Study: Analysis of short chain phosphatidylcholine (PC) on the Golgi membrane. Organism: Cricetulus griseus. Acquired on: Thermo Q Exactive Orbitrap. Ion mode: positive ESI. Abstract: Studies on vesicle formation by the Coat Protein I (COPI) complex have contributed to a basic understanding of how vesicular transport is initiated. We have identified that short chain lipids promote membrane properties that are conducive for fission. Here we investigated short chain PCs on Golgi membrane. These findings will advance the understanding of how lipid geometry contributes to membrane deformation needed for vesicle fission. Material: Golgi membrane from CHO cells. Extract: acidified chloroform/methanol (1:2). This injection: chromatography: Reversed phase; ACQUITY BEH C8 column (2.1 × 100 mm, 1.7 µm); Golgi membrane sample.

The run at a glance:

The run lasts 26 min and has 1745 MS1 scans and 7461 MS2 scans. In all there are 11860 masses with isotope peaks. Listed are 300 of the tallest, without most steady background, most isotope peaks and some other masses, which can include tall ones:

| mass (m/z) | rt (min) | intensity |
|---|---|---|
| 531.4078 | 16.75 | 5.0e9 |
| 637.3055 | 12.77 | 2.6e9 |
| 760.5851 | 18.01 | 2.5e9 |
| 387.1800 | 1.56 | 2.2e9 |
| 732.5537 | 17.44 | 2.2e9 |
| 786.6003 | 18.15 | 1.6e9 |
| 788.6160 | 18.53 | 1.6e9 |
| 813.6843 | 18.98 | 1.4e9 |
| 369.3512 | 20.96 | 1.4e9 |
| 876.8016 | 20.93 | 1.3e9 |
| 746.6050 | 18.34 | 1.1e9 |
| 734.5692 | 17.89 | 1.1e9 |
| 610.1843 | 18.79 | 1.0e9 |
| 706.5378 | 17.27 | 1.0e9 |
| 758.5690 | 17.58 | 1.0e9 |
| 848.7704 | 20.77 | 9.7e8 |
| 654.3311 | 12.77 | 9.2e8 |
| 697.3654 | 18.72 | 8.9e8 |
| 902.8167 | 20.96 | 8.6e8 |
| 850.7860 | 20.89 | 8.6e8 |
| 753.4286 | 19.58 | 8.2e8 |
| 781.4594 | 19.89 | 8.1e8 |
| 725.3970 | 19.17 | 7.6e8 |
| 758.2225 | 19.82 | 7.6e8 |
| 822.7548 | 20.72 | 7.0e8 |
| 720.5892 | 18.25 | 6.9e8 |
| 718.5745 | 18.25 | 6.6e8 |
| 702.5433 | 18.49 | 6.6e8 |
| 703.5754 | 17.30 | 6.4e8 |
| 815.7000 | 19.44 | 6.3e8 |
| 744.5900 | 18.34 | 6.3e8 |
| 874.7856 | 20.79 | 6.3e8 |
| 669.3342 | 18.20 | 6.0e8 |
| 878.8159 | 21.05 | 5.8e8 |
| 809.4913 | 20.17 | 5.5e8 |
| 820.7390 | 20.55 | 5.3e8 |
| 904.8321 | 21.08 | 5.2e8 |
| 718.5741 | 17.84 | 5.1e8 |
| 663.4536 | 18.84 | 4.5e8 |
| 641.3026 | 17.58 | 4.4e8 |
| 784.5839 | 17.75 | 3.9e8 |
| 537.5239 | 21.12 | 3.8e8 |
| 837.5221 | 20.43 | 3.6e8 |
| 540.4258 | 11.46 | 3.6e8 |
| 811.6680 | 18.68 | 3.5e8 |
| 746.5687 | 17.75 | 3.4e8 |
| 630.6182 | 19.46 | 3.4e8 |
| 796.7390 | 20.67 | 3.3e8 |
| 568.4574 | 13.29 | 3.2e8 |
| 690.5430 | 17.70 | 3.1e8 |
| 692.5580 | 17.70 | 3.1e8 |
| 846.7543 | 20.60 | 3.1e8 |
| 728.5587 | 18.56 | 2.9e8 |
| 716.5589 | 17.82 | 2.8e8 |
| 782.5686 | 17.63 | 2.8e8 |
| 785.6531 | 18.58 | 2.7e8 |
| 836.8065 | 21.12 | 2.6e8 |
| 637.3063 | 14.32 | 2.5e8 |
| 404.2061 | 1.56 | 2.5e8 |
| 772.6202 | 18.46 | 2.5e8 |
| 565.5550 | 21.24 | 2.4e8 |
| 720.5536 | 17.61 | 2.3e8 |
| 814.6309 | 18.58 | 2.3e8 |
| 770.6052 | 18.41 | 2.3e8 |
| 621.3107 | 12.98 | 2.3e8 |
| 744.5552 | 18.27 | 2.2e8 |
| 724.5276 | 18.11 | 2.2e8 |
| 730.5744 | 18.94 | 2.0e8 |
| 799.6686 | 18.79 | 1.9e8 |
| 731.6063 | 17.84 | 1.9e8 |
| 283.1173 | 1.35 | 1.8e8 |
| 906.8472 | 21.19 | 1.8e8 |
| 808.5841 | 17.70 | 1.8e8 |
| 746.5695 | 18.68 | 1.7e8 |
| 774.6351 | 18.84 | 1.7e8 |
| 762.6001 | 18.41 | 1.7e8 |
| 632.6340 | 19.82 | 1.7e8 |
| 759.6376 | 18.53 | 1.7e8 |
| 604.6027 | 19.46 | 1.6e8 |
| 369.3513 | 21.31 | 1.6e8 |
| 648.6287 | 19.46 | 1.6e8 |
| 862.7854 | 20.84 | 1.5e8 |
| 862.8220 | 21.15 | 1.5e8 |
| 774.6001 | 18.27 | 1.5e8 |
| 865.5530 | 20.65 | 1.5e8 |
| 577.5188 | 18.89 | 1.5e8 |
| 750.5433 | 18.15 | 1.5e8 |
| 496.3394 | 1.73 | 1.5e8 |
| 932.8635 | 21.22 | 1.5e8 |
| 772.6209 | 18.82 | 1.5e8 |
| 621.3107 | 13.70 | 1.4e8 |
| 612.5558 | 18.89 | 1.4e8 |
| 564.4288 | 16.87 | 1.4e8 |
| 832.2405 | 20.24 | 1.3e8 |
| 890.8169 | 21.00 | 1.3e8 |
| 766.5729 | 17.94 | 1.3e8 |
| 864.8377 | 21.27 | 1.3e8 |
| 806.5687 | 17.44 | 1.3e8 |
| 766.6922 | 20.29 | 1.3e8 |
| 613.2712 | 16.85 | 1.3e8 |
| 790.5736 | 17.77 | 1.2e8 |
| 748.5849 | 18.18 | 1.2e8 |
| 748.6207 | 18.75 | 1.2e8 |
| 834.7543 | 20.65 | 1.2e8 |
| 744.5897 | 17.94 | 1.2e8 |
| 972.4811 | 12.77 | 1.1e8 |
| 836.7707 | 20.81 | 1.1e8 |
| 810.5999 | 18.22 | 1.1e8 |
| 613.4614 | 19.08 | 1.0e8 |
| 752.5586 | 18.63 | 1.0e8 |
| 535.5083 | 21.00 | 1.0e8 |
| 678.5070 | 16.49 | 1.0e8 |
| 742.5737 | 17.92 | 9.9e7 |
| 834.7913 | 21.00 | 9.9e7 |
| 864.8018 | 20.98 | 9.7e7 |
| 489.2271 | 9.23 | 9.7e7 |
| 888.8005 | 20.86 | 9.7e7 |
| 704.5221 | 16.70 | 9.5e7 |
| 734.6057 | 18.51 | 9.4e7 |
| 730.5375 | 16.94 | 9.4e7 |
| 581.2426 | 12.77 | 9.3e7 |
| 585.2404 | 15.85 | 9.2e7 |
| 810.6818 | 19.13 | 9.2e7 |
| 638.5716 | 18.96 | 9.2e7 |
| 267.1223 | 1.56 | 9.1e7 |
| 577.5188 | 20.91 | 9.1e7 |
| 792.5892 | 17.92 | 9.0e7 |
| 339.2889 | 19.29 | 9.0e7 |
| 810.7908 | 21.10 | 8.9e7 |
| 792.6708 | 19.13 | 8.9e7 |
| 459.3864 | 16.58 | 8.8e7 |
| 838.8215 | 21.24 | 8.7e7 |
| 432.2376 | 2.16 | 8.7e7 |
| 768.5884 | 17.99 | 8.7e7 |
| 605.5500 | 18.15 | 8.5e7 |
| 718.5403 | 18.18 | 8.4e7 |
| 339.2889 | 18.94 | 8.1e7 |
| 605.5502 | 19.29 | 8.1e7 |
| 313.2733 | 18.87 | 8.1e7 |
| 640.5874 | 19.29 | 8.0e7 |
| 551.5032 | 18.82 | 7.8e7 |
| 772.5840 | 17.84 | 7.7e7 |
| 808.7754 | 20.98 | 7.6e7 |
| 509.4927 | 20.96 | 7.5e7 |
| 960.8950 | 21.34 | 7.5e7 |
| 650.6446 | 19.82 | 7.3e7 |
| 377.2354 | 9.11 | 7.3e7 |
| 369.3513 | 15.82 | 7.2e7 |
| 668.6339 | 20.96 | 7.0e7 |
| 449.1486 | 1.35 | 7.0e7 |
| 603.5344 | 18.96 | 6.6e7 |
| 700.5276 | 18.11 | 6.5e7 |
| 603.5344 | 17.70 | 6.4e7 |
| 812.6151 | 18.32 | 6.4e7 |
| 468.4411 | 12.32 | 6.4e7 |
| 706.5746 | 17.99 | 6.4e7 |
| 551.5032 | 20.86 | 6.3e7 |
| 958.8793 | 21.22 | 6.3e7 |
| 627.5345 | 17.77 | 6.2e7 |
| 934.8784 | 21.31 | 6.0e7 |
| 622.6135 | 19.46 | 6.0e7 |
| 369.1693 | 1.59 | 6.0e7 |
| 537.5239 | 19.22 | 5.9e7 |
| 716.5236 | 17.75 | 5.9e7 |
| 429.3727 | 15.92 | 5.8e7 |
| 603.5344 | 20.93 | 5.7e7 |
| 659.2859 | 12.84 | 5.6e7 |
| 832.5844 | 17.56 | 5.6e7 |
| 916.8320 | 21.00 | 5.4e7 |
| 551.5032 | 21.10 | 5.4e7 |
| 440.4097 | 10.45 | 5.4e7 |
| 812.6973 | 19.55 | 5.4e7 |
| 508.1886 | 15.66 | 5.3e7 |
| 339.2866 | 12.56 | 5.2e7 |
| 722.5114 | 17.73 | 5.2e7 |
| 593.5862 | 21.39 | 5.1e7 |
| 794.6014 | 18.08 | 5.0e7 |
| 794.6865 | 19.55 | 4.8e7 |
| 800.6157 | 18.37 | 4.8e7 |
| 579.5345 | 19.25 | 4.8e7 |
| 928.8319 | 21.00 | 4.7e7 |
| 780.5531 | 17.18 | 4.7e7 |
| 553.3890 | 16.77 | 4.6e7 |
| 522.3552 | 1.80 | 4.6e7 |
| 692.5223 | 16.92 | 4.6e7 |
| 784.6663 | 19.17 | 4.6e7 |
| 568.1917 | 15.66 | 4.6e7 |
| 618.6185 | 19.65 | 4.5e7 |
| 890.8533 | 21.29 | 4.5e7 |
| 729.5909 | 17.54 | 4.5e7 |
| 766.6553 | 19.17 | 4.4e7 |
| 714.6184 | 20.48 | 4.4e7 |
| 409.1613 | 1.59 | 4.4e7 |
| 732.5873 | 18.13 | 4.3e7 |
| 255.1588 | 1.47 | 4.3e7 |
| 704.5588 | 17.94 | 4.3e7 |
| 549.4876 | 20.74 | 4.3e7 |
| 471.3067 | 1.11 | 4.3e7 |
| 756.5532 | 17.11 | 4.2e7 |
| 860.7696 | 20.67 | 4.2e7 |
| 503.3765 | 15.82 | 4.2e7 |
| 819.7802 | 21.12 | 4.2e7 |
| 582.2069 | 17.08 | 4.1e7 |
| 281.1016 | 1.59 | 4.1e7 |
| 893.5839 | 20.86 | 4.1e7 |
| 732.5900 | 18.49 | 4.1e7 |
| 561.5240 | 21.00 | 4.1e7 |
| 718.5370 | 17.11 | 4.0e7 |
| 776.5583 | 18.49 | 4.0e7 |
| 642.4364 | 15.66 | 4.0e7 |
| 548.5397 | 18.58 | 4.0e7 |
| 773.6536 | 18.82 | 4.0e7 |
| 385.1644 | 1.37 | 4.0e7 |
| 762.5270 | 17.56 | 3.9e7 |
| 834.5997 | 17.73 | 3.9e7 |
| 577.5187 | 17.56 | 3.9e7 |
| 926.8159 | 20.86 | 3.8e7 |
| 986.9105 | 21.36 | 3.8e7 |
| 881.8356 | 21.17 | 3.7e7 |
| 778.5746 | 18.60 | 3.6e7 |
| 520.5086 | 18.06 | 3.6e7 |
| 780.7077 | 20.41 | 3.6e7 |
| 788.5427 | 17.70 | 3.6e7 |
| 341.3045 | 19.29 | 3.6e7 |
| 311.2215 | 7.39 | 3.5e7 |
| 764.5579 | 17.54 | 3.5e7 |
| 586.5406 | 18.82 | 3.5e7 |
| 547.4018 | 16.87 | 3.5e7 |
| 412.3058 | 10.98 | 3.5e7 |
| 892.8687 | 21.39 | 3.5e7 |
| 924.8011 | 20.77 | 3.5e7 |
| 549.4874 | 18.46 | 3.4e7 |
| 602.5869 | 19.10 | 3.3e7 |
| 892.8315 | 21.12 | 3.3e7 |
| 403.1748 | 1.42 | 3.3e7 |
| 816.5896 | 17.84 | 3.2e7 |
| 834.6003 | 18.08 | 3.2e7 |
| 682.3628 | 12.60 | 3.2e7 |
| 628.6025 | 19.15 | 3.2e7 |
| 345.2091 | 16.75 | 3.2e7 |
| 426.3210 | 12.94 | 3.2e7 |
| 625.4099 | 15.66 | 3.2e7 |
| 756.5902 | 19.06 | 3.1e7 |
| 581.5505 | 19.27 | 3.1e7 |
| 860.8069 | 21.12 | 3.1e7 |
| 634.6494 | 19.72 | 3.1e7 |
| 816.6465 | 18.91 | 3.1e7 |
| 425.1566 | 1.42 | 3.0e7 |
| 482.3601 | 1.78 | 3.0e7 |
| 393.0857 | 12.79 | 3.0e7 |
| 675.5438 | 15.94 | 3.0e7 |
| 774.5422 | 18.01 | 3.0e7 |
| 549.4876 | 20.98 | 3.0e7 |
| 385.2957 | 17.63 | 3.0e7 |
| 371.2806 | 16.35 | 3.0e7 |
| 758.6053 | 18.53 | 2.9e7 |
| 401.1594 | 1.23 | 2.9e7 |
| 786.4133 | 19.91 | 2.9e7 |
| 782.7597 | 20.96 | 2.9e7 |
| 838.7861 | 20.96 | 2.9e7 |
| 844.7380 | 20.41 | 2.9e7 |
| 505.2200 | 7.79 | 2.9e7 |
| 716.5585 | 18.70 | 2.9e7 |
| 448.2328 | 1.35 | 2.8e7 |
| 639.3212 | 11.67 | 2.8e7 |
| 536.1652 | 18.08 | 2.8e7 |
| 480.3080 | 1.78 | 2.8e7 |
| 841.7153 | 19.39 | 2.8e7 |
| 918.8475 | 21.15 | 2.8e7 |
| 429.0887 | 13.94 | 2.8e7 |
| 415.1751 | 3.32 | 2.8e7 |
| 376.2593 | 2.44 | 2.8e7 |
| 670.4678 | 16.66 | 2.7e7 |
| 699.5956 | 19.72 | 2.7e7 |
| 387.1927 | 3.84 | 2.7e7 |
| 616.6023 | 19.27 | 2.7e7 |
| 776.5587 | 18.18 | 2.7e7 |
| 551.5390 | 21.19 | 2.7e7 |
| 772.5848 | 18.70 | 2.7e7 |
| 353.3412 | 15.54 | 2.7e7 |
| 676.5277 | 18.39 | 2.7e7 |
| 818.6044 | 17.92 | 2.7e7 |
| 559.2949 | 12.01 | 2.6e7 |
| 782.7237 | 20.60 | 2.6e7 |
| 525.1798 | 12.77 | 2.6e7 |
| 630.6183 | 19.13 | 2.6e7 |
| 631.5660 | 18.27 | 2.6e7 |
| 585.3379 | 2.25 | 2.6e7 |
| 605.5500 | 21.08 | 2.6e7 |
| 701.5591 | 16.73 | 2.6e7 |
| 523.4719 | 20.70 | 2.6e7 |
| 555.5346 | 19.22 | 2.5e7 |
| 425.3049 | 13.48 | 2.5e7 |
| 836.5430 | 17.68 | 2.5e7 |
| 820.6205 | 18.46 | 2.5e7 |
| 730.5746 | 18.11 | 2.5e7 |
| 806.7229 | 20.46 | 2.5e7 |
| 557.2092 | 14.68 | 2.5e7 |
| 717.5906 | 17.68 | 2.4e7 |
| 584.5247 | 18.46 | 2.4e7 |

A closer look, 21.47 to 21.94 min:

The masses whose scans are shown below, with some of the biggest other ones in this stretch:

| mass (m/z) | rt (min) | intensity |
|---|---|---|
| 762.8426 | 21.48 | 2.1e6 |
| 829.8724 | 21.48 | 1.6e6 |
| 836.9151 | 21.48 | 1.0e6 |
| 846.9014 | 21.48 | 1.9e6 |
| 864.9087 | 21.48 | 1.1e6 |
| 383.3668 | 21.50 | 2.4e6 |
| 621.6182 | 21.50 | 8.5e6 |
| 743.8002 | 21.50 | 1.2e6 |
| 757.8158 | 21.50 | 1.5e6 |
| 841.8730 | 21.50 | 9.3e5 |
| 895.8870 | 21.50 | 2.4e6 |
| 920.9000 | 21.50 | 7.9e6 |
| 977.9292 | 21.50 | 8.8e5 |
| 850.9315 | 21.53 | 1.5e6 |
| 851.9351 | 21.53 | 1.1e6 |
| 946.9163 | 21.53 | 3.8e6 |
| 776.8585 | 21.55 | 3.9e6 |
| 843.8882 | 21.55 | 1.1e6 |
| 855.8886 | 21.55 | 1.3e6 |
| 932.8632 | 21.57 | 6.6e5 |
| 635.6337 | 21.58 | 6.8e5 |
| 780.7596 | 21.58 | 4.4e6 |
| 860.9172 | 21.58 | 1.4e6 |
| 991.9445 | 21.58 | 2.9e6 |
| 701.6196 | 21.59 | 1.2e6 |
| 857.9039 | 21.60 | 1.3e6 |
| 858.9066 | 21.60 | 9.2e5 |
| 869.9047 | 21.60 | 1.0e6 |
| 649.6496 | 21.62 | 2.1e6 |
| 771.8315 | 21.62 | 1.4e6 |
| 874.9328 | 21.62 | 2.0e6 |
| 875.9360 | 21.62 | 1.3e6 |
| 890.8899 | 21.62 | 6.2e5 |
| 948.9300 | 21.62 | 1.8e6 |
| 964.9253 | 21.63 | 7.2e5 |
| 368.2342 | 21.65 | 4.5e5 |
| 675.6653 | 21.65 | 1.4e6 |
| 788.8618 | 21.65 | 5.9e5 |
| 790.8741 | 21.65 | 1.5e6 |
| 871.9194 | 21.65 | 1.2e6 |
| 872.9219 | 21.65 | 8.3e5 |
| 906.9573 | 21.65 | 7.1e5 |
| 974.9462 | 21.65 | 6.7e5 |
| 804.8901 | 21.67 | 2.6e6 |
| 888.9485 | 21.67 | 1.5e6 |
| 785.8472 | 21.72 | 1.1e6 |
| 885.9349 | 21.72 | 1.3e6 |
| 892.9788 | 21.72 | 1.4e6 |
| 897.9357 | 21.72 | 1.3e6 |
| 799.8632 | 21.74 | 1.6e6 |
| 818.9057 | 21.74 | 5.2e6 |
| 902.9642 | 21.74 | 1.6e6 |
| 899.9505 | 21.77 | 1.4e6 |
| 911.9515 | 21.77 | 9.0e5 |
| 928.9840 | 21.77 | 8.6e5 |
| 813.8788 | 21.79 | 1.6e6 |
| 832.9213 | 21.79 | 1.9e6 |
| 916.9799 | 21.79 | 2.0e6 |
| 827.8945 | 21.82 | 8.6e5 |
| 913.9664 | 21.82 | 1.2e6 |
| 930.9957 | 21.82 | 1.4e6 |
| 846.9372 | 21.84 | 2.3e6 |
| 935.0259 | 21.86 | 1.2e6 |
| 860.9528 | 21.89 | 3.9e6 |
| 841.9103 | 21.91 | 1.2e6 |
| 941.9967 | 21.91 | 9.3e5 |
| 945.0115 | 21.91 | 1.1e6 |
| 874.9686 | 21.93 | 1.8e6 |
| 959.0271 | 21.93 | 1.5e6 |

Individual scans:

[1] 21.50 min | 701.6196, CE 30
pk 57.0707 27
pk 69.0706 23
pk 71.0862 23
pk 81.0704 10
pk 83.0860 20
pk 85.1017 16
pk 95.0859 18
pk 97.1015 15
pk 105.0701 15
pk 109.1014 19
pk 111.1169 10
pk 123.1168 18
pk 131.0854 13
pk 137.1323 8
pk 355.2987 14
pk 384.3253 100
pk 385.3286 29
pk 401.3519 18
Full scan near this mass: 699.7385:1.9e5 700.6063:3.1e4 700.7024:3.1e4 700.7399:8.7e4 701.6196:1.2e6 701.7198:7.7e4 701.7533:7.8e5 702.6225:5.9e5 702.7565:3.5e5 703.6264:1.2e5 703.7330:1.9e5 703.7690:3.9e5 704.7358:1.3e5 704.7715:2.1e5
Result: Low-mass fragments fit 137.1323 C10H17+, 131.0854 C10H11+, 111.1169 C8H15+, 109.1014 C8H13+, 105.0701 C8H9+, 97.1015 C7H13+, 95.0859 C7H11+, 85.1017 C6H13+, 83.0860 C6H11+, 81.0704 C6H9+, 71.0862 C5H11+, 69.0706 C5H9+.

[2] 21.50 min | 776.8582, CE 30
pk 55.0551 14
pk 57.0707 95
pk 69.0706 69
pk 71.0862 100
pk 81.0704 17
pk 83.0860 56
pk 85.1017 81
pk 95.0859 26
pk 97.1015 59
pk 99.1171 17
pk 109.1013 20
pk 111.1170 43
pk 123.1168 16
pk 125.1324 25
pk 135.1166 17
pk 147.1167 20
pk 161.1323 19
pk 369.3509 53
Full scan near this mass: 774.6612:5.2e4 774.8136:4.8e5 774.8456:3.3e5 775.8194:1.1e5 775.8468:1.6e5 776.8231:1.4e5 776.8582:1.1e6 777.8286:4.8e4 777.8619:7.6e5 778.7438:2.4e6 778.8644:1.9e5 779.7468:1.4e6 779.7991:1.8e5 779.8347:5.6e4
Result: Low-mass fragments fit 161.1323 C12H17+, 147.1167 C11H15+, 135.1166 C10H15+, 125.1324 C9H17+, 111.1170 C8H15+, 109.1013 C8H13+, 99.1171 C7H15+, 97.1015 C7H13+, 95.0859 C7H11+, 85.1017 C6H13+, 83.0860 C6H11+, 81.0704 C6H9+, 71.0862 C5H11+, 69.0706 C5H9+.

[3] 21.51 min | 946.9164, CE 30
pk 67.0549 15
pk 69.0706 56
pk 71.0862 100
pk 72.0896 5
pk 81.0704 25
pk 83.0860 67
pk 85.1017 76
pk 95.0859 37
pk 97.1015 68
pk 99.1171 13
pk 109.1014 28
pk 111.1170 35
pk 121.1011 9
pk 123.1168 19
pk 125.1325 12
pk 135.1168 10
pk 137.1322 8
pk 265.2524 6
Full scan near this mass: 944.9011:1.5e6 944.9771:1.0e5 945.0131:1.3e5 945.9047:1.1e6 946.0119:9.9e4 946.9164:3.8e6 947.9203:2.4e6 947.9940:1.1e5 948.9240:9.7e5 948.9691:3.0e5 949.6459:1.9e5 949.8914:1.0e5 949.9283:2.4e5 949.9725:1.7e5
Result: Low-mass fragments fit 137.1322 C10H17+, 135.1168 C10H15+, 125.1325 C9H17+, 121.1011 C9H13+, 111.1170 C8H15+, 109.1014 C8H13+, 99.1171 C7H15+, 97.1015 C7H13+, 95.0859 C7H11+, 85.1017 C6H13+, 83.0860 C6H11+, 81.0704 C6H9+, 71.0862 C5H11+, 69.0706 C5H9+, 67.0549 C5H7+.

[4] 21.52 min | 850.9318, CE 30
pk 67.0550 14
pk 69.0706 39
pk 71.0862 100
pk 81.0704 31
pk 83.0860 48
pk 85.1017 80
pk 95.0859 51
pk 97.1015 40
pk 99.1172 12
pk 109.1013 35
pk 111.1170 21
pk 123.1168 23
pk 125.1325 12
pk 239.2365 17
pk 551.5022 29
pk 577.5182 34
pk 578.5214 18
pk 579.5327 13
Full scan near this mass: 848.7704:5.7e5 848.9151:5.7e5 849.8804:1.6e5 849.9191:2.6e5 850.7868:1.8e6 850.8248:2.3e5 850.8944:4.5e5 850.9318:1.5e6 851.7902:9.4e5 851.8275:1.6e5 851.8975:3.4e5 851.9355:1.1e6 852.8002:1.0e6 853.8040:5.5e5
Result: Low-mass fragments fit 125.1325 C9H17+, 111.1170 C8H15+, 109.1013 C8H13+, 99.1172 C7H15+, 97.1015 C7H13+, 95.0859 C7H11+, 85.1017 C6H13+, 83.0860 C6H11+, 81.0704 C6H9+, 71.0862 C5H11+, 69.0706 C5H9+, 67.0550 C5H7+. The spectrum may be mixed.

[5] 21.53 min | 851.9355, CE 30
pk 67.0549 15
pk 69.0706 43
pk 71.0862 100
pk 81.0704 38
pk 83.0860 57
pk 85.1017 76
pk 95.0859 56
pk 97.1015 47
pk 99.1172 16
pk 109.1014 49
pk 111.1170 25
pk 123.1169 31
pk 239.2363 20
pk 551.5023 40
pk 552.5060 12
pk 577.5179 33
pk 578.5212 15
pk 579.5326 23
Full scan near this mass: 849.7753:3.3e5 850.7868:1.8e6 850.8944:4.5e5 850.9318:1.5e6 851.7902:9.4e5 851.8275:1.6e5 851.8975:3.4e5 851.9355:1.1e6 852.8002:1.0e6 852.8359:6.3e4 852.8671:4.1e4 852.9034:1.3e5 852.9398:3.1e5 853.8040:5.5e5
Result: Low-mass fragments fit 111.1170 C8H15+, 109.1014 C8H13+, 99.1172 C7H15+, 97.1015 C7H13+, 95.0859 C7H11+, 85.1017 C6H13+, 83.0860 C6H11+, 81.0704 C6H9+, 71.0862 C5H11+, 69.0706 C5H9+, 67.0549 C5H7+. The spectrum may be mixed.

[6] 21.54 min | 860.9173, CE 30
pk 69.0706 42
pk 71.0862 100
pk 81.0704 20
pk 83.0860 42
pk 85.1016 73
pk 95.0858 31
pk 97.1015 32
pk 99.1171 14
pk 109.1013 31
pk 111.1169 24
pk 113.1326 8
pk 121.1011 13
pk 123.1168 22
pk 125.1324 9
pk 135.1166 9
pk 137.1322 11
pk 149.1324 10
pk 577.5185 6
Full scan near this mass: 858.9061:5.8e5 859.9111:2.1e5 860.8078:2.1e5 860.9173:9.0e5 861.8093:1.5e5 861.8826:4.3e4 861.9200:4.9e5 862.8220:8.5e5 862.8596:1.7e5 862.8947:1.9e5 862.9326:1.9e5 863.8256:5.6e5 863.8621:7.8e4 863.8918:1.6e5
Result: Low-mass fragments fit 149.1324 C11H17+, 137.1322 C10H17+, 135.1166 C10H15+, 125.1324 C9H17+, 121.1011 C9H13+, 113.1326 C8H17+, 111.1169 C8H15+, 109.1013 C8H13+, 99.1171 C7H15+, 97.1015 C7H13+, 95.0858 C7H11+, 85.1016 C6H13+, 83.0860 C6H11+, 81.0704 C6H9+, 71.0862 C5H11+, 69.0706 C5H9+.

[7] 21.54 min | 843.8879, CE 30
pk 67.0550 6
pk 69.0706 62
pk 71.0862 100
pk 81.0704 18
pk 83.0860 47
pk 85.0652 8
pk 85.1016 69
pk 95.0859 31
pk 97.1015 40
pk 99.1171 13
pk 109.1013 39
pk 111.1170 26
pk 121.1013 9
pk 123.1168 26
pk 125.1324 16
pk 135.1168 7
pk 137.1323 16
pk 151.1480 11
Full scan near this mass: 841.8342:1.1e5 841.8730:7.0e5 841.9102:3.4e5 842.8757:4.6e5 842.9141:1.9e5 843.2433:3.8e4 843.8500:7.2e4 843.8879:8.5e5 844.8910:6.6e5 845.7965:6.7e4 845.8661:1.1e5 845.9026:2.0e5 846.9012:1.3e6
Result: Low-mass fragments fit 151.1480 C11H19+, 137.1323 C10H17+, 135.1168 C10H15+, 125.1324 C9H17+, 121.1013 C9H13+, 111.1170 C8H15+, 109.1013 C8H13+, 99.1171 C7H15+, 97.1015 C7H13+, 95.0859 C7H11+, 85.1016 C6H13+, 85.0652 C5H9O+, 83.0860 C6H11+, 81.0704 C6H9+, 71.0862 C5H11+, 69.0706 C5H9+, 67.0550 C5H7+.

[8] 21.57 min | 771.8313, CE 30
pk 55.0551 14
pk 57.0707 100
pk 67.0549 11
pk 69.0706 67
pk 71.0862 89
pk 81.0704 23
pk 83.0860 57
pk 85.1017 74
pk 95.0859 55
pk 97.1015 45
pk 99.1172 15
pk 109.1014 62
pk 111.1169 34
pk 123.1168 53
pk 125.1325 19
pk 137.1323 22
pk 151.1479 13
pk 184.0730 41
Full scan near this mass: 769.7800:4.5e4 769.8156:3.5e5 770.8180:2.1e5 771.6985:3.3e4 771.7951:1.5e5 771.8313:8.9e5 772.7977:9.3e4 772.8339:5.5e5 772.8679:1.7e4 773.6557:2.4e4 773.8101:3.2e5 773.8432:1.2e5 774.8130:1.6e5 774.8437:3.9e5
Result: Low-mass fragments fit 151.1479 C11H19+, 137.1323 C10H17+, 125.1325 C9H17+, 111.1169 C8H15+, 109.1014 C8H13+, 99.1172 C7H15+, 97.1015 C7H13+, 95.0859 C7H11+, 85.1017 C6H13+, 83.0860 C6H11+, 81.0704 C6H9+, 71.0862 C5H11+, 69.0706 C5H9+, 67.0549 C5H7+.

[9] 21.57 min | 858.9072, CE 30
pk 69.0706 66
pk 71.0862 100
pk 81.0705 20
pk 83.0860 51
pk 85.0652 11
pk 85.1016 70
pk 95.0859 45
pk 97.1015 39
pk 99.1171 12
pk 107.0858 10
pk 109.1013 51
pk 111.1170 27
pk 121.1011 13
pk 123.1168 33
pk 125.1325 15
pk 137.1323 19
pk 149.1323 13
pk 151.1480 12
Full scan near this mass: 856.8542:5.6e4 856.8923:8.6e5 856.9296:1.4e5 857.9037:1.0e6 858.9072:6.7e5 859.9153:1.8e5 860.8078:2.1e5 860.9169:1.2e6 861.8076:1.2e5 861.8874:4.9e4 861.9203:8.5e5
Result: Low-mass fragments fit 151.1480 C11H19+, 149.1323 C11H17+, 137.1323 C10H17+, 125.1325 C9H17+, 121.1011 C9H13+, 111.1170 C8H15+, 109.1013 C8H13+, 107.0858 C8H11+, 99.1171 C7H15+, 97.1015 C7H13+, 95.0859 C7H11+, 85.1016 C6H13+, 85.0652 C5H9O+, 83.0860 C6H11+, 81.0705 C6H9+, 71.0862 C5H11+, 69.0706 C5H9+.

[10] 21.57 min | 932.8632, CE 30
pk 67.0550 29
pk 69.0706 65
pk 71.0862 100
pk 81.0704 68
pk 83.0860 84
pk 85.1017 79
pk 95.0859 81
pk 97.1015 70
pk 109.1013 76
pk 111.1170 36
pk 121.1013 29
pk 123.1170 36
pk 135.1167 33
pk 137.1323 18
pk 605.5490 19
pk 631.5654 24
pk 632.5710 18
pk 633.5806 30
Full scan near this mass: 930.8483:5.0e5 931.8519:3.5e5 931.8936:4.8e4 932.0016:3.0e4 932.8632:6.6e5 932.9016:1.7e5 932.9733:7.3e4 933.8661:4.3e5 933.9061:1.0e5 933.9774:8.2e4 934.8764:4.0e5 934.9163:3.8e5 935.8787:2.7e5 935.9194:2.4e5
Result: triacylglycerol; TG 56:2; C59H110O6; [M+NH4]+.
Annotated peaks: 633.5806 C41H77O4+ | 631.5654 C41H75O4+ | 137.1323 C10H17+ | 135.1167 C10H15+ | 121.1013 C9H13+ | 111.1170 C8H15+ | 109.1013 C8H13+ | 97.1015 C7H13+ | 95.0859 C7H11+ | 85.1017 C6H13+ | 83.0860 C6H11+ | 81.0704 C6H9+ | 71.0862 C5H11+ | 69.0706 C5H9+ | 67.0550 C5H7+

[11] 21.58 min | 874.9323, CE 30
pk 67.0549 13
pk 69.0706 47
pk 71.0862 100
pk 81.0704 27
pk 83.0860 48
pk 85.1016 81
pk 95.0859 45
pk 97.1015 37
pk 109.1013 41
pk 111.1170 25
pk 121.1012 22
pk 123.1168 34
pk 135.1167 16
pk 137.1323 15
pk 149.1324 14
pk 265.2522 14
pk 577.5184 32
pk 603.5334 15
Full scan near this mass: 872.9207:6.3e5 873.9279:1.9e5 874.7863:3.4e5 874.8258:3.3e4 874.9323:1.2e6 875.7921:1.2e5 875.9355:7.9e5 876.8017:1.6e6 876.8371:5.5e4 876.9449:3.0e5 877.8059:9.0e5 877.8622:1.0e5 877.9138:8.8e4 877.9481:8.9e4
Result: Low-mass fragments fit 149.1324 C11H17+, 137.1323 C10H17+, 135.1167 C10H15+, 121.1012 C9H13+, 111.1170 C8H15+, 109.1013 C8H13+, 97.1015 C7H13+, 95.0859 C7H11+, 85.1016 C6H13+, 83.0860 C6H11+, 81.0704 C6H9+, 71.0862 C5H11+, 69.0706 C5H9+, 67.0549 C5H7+.

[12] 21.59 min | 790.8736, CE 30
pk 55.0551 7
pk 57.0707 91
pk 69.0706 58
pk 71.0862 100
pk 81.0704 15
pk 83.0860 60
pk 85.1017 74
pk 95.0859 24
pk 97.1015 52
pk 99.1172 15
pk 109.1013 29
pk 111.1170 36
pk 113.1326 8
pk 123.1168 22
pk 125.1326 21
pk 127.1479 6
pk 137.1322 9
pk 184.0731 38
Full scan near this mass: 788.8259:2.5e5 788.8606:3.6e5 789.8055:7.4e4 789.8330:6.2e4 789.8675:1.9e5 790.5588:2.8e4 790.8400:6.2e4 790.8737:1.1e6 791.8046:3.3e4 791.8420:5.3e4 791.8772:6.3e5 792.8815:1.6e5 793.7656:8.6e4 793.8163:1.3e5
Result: Low-mass fragments fit 137.1322 C10H17+, 127.1479 C9H19+, 125.1326 C9H17+, 113.1326 C8H17+, 111.1170 C8H15+, 109.1013 C8H13+, 99.1172 C7H15+, 97.1015 C7H13+, 95.0859 C7H11+, 85.1017 C6H13+, 83.0860 C6H11+, 81.0704 C6H9+, 71.0862 C5H11+, 69.0706 C5H9+.

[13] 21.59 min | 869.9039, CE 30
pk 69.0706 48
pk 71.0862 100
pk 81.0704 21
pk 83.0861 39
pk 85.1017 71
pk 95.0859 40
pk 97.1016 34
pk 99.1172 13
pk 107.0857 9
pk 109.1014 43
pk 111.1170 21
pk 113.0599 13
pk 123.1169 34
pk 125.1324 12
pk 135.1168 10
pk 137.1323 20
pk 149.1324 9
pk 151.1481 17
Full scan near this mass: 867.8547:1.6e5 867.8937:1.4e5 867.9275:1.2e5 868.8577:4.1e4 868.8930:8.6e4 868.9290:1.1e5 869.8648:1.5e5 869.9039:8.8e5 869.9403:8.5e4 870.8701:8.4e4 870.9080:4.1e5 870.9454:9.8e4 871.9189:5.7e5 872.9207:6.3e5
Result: Low-mass fragments fit 151.1481 C11H19+, 149.1324 C11H17+, 137.1323 C10H17+, 135.1168 C10H15+, 125.1324 C9H17+, 113.0599 C6H9O2+, 111.1170 C8H15+, 109.1014 C8H13+, 107.0857 C8H11+, 99.1172 C7H15+, 97.1016 C7H13+, 95.0859 C7H11+, 85.1017 C6H13+, 83.0861 C6H11+, 81.0704 C6H9+, 71.0862 C5H11+, 69.0706 C5H9+.

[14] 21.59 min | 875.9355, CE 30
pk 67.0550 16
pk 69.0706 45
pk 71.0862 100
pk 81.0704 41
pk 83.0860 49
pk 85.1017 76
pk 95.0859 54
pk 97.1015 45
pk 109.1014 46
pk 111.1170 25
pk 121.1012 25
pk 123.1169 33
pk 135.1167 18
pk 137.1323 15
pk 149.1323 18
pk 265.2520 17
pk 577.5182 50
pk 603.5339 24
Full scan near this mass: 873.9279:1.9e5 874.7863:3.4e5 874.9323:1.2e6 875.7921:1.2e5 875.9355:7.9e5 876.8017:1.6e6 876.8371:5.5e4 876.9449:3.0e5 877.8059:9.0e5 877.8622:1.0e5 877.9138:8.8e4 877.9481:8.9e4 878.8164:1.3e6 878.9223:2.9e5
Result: Low-mass fragments fit 149.1323 C11H17+, 137.1323 C10H17+, 135.1167 C10H15+, 121.1012 C9H13+, 111.1170 C8H15+, 109.1014 C8H13+, 97.1015 C7H13+, 95.0859 C7H11+, 85.1017 C6H13+, 83.0860 C6H11+, 81.0704 C6H9+, 71.0862 C5H11+, 69.0706 C5H9+, 67.0550 C5H7+.

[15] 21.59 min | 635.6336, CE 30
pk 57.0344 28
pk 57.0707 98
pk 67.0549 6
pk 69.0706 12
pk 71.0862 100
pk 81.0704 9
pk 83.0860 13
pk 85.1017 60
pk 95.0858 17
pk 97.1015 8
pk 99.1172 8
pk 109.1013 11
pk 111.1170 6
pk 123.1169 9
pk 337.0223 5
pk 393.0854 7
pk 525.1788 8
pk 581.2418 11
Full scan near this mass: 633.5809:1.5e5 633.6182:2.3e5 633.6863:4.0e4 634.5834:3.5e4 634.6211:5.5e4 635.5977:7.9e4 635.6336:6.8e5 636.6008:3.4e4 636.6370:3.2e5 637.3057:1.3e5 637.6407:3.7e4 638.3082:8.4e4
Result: Best ion formula, uncertain: C42H83O3+.
Annotated peaks: 111.1170 C8H15+ | 109.1013 C8H13+ | 99.1172 C7H15+ | 97.1015 C7H13+ | 95.0858 C7H11+ | 85.1017 C6H13+ | 83.0860 C6H11+ | 81.0704 C6H9+ | 71.0862 C5H11+ | 69.0706 C5H9+ | 67.0549 C5H7+ | 57.0707 C4H9+ | 57.0344 C3H5O+

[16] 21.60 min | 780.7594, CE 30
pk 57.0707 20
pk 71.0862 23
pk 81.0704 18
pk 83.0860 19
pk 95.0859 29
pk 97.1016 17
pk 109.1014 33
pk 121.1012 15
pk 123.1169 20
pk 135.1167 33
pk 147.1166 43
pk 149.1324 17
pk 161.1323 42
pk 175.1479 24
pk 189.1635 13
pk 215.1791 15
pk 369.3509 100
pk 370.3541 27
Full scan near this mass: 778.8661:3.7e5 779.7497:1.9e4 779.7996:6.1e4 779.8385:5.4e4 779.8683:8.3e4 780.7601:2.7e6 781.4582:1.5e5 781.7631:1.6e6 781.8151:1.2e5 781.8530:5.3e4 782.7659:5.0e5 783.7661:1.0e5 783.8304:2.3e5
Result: Probably CE 26:1, C53H94O2, as [M+NH4]+.
Annotated peaks: 369.3509 C27H45+ | 215.1791 C16H23+ | 189.1635 C14H21+ | 175.1479 C13H19+ | 161.1323 C12H17+ | 149.1324 C11H17+ | 147.1166 C11H15+ | 135.1167 C10H15+ | 121.1012 C9H13+ | 109.1014 C8H13+ | 97.1016 C7H13+ | 95.0859 C7H11+ | 83.0860 C6H11+ | 81.0704 C6H9+ | 71.0862 C5H11+ | 57.0707 C4H9+

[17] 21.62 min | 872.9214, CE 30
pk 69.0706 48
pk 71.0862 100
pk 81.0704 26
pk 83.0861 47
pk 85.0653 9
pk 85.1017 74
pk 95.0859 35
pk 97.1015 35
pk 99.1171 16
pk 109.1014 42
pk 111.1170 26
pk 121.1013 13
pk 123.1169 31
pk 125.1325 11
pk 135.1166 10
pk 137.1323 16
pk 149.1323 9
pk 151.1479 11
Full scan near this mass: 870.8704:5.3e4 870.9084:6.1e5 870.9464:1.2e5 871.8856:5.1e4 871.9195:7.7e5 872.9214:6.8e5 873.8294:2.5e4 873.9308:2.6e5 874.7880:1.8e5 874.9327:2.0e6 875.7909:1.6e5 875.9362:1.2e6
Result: Low-mass fragments fit 151.1479 C11H19+, 149.1323 C11H17+, 137.1323 C10H17+, 135.1166 C10H15+, 125.1325 C9H17+, 121.1013 C9H13+, 111.1170 C8H15+, 109.1014 C8H13+, 99.1171 C7H15+, 97.1015 C7H13+, 95.0859 C7H11+, 85.1017 C6H13+, 85.0653 C5H9O+, 83.0861 C6H11+, 81.0704 C6H9+, 71.0862 C5H11+, 69.0706 C5H9+.

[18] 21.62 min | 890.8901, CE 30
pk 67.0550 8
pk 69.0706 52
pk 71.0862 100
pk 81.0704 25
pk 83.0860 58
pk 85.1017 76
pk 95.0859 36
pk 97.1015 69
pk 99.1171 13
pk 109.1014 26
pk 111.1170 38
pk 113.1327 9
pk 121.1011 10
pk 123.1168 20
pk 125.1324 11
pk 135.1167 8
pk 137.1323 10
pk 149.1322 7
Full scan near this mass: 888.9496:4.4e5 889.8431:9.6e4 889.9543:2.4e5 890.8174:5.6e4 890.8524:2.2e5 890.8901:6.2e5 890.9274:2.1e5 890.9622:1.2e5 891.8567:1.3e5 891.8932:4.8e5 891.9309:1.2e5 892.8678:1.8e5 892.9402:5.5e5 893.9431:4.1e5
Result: Low-mass fragments fit 149.1322 C11H17+, 137.1323 C10H17+, 135.1167 C10H15+, 125.1324 C9H17+, 121.1011 C9H13+, 113.1327 C8H17+, 111.1170 C8H15+, 109.1014 C8H13+, 99.1171 C7H15+, 97.1015 C7H13+, 95.0859 C7H11+, 85.1017 C6H13+, 83.0860 C6H11+, 81.0704 C6H9+, 71.0862 C5H11+, 69.0706 C5H9+.

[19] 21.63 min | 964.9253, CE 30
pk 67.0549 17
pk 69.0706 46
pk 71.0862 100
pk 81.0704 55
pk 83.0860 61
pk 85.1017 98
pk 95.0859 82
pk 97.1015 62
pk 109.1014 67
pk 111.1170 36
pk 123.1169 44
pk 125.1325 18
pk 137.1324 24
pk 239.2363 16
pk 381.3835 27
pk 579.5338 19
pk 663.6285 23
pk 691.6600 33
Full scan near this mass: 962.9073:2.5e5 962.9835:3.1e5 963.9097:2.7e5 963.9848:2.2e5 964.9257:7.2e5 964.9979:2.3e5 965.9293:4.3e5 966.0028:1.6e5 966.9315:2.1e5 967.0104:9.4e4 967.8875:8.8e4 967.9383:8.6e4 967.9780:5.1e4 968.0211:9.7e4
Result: Lipid: TG 58:0 (C61H118O6, [M+NH4]+).
Annotated peaks: 691.6600 C45H87O4+ | 663.6285 C43H83O4+ | 579.5338 C37H71O4+ | 137.1324 C10H17+ | 125.1325 C9H17+ | 111.1170 C8H15+ | 109.1014 C8H13+ | 97.1015 C7H13+ | 95.0859 C7H11+ | 85.1017 C6H13+ | 83.0860 C6H11+ | 81.0704 C6H9+ | 71.0862 C5H11+ | 69.0706 C5H9+ | 67.0549 C5H7+

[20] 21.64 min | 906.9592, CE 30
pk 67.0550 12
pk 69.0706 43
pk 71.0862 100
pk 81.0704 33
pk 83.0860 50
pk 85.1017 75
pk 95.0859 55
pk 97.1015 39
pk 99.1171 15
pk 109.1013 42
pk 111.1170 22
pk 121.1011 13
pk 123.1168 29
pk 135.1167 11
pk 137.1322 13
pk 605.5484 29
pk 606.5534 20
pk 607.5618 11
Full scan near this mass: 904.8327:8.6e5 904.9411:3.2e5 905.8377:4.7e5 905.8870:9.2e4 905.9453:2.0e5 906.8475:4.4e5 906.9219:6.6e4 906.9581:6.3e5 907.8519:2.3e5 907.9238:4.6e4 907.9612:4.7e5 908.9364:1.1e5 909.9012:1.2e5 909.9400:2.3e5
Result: Low-mass fragments fit 137.1322 C10H17+, 135.1167 C10H15+, 121.1011 C9H13+, 111.1170 C8H15+, 109.1013 C8H13+, 99.1171 C7H15+, 97.1015 C7H13+, 95.0859 C7H11+, 85.1017 C6H13+, 83.0860 C6H11+, 81.0704 C6H9+, 71.0862 C5H11+, 69.0706 C5H9+, 67.0550 C5H7+.

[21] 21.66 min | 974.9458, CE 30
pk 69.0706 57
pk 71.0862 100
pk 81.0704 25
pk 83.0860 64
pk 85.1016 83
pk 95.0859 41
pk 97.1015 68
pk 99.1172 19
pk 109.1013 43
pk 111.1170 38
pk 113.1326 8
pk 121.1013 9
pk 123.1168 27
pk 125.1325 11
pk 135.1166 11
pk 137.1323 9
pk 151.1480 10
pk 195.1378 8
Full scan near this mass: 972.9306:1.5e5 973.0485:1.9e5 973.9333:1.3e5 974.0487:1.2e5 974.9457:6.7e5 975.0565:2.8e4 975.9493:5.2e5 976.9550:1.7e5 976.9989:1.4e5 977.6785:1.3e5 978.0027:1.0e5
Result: Best ion formula, uncertain: C63H124NO5+.
Annotated peaks: 195.1378 C12H19O2+ | 151.1480 C11H19+ | 137.1323 C10H17+ | 135.1166 C10H15+ | 125.1325 C9H17+ | 121.1013 C9H13+ | 113.1326 C8H17+ | 111.1170 C8H15+ | 109.1013 C8H13+ | 99.1172 C7H15+ | 97.1015 C7H13+ | 95.0859 C7H11+ | 85.1016 C6H13+ | 83.0860 C6H11+ | 81.0704 C6H9+ | 71.0862 C5H11+ | 69.0706 C5H9+

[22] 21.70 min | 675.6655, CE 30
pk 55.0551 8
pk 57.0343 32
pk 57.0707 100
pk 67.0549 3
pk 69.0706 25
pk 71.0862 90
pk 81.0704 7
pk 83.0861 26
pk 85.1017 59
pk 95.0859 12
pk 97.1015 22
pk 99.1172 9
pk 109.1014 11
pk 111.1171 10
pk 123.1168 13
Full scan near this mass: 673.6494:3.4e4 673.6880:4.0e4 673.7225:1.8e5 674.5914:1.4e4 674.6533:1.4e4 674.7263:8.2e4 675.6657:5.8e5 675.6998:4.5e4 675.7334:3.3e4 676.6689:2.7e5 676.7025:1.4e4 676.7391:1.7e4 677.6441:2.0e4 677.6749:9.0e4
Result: Low-mass fragments fit 111.1171 C8H15+, 109.1014 C8H13+, 99.1172 C7H15+, 97.1015 C7H13+, 95.0859 C7H11+, 85.1017 C6H13+, 83.0861 C6H11+, 81.0704 C6H9+, 71.0862 C5H11+, 69.0706 C5H9+.

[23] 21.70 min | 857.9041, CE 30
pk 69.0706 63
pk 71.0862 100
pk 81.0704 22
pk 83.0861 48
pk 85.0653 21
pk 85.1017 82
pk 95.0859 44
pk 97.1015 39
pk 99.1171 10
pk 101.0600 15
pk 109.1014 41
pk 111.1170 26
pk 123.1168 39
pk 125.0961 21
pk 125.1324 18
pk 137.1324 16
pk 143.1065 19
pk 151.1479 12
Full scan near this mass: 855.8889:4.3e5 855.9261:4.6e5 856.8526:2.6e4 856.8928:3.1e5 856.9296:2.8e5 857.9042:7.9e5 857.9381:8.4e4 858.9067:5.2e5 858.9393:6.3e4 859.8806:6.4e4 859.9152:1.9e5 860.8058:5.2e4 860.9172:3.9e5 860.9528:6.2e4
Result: Low-mass fragments fit 151.1479 C11H19+, 137.1324 C10H17+, 125.1324 C9H17+, 125.0961 C8H13O+, 111.1170 C8H15+, 109.1014 C8H13+, 101.0600 C5H9O2+, 99.1171 C7H15+, 97.1015 C7H13+, 95.0859 C7H11+, 85.1017 C6H13+, 85.0653 C5H9O+, 83.0861 C6H11+, 81.0704 C6H9+, 71.0862 C5H11+, 69.0706 C5H9+.

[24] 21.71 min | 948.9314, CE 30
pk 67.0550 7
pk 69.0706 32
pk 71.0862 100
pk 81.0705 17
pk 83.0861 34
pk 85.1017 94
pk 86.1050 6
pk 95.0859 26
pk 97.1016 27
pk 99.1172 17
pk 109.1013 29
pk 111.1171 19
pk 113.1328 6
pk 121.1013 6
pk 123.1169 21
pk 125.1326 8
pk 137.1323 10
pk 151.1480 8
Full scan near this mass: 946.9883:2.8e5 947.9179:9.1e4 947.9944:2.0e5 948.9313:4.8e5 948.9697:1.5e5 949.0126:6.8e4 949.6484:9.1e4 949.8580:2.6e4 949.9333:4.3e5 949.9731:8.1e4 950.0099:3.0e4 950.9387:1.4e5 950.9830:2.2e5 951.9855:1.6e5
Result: Best ion formula, uncertain: C61H122NO5+.
Annotated peaks: 151.1480 C11H19+ | 137.1323 C10H17+ | 125.1326 C9H17+ | 121.1013 C9H13+ | 113.1328 C8H17+ | 111.1171 C8H15+ | 109.1013 C8H13+ | 99.1172 C7H15+ | 97.1016 C7H13+ | 95.0859 C7H11+ | 85.1017 C6H13+ | 83.0861 C6H11+ | 81.0705 C6H9+ | 71.0862 C5H11+ | 69.0706 C5H9+ | 67.0550 C5H7+

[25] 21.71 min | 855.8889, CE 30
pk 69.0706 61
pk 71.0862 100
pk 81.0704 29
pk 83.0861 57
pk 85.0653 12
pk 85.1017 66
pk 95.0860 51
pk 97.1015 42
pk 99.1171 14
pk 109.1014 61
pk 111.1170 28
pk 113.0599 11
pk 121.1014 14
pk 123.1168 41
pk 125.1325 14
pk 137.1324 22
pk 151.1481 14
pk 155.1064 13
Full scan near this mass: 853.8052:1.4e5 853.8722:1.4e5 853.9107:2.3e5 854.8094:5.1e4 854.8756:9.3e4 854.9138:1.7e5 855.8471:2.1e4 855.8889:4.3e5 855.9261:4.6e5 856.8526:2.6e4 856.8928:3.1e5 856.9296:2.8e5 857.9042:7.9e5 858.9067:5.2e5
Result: Low-mass fragments fit 151.1481 C11H19+, 137.1324 C10H17+, 125.1325 C9H17+, 121.1014 C9H13+, 113.0599 C6H9O2+, 111.1170 C8H15+, 109.1014 C8H13+, 99.1171 C7H15+, 97.1015 C7H13+, 95.0860 C7H11+, 85.1017 C6H13+, 85.0653 C5H9O+, 83.0861 C6H11+, 81.0704 C6H9+, 71.0862 C5H11+, 69.0706 C5H9+. The spectrum may be mixed.

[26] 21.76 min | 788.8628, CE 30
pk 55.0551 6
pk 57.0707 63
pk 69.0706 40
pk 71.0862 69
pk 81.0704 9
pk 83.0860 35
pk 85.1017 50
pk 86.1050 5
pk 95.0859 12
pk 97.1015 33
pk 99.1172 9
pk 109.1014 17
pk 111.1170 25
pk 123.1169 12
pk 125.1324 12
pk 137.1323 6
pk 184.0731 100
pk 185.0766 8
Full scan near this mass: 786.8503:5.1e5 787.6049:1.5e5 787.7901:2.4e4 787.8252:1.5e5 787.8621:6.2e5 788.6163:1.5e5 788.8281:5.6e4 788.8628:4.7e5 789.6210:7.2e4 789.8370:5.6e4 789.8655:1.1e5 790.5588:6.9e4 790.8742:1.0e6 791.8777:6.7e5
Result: Low-mass fragments fit 137.1323 C10H17+, 125.1324 C9H17+, 111.1170 C8H15+, 109.1014 C8H13+, 99.1172 C7H15+, 97.1015 C7H13+, 95.0859 C7H11+, 85.1017 C6H13+, 83.0860 C6H11+, 81.0704 C6H9+, 71.0862 C5H11+, 69.0706 C5H9+.

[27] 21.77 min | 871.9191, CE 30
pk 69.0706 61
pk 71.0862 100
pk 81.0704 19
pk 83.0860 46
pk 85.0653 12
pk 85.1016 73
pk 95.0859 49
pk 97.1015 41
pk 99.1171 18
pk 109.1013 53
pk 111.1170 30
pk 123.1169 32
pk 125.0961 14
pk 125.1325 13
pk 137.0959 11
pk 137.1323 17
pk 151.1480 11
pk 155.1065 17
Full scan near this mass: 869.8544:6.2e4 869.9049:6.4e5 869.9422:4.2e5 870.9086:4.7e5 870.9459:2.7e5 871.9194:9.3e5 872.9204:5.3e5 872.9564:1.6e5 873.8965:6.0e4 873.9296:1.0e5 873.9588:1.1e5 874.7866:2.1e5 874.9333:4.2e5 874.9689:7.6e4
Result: Low-mass fragments fit 151.1480 C11H19+, 137.1323 C10H17+, 125.1325 C9H17+, 125.0961 C8H13O+, 111.1170 C8H15+, 109.1013 C8H13+, 99.1171 C7H15+, 97.1015 C7H13+, 95.0859 C7H11+, 85.1016 C6H13+, 85.0653 C5H9O+, 83.0860 C6H11+, 81.0704 C6H9+, 71.0862 C5H11+, 69.0706 C5H9+.

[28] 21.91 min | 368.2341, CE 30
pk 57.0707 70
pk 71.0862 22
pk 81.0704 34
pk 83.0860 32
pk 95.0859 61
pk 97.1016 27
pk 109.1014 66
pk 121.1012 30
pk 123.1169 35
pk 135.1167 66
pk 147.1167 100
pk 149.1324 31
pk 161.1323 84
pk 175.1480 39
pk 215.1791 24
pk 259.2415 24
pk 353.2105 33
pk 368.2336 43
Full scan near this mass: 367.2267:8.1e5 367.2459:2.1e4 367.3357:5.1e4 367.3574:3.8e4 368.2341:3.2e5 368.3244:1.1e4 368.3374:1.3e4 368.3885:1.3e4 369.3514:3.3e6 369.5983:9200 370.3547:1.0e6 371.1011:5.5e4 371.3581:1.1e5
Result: Low-mass fragments fit 161.1323 C12H17+, 149.1324 C11H17+, 147.1167 C11H15+, 135.1167 C10H15+, 121.1012 C9H13+, 109.1014 C8H13+, 97.1016 C7H13+, 95.0859 C7H11+, 83.0860 C6H11+, 81.0704 C6H9+, 71.0862 C5H11+.

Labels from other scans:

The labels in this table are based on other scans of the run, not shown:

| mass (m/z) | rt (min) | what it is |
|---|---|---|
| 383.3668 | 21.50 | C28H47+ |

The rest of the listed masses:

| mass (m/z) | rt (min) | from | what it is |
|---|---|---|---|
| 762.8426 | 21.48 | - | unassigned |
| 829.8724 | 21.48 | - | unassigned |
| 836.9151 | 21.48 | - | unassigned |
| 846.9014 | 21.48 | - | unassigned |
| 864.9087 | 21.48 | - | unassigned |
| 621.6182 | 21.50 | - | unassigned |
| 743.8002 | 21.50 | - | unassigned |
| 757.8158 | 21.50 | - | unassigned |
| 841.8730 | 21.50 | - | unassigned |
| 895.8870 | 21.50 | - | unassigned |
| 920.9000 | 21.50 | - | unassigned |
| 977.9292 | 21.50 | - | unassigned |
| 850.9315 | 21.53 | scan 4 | unassigned |
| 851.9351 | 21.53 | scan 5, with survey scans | probably an isotope peak of 850.9315 |
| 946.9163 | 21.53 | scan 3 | unassigned |
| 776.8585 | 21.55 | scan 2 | unassigned |
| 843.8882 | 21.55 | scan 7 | unassigned |
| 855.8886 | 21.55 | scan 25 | unassigned |
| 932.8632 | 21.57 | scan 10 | TG 56:2, C59H110O6 [M+NH4]+ |
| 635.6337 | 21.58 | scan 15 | tentatively C42H83O3+ |
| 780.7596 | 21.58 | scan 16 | likely CE 26:1, C53H94O2 [M+NH4]+ |
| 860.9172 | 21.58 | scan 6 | unassigned |
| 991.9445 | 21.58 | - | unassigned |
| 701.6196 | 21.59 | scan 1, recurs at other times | unassigned (perhaps background, or a peak's tail) |
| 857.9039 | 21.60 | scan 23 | unassigned |
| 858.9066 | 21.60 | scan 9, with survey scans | probably an isotope peak of 857.9039 |
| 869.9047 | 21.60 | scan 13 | unassigned |
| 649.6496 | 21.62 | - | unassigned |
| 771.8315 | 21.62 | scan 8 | unassigned |
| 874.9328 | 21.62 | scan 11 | unassigned |
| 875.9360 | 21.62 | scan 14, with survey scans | probably an isotope peak of 874.9328 |
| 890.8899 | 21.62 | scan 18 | unassigned |
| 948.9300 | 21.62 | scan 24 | tentatively C61H122NO5+ |
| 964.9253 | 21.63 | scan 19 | TG 58:0, C61H118O6 [M+NH4]+ |
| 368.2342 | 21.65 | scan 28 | unassigned |
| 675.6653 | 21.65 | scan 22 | unassigned |
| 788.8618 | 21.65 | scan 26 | unassigned |
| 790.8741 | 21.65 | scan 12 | unassigned |
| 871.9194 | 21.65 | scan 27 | unassigned |
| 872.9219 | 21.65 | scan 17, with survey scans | probably an isotope peak of 871.9194 |
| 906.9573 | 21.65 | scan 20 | unassigned |
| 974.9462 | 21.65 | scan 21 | tentatively C63H124NO5+ |
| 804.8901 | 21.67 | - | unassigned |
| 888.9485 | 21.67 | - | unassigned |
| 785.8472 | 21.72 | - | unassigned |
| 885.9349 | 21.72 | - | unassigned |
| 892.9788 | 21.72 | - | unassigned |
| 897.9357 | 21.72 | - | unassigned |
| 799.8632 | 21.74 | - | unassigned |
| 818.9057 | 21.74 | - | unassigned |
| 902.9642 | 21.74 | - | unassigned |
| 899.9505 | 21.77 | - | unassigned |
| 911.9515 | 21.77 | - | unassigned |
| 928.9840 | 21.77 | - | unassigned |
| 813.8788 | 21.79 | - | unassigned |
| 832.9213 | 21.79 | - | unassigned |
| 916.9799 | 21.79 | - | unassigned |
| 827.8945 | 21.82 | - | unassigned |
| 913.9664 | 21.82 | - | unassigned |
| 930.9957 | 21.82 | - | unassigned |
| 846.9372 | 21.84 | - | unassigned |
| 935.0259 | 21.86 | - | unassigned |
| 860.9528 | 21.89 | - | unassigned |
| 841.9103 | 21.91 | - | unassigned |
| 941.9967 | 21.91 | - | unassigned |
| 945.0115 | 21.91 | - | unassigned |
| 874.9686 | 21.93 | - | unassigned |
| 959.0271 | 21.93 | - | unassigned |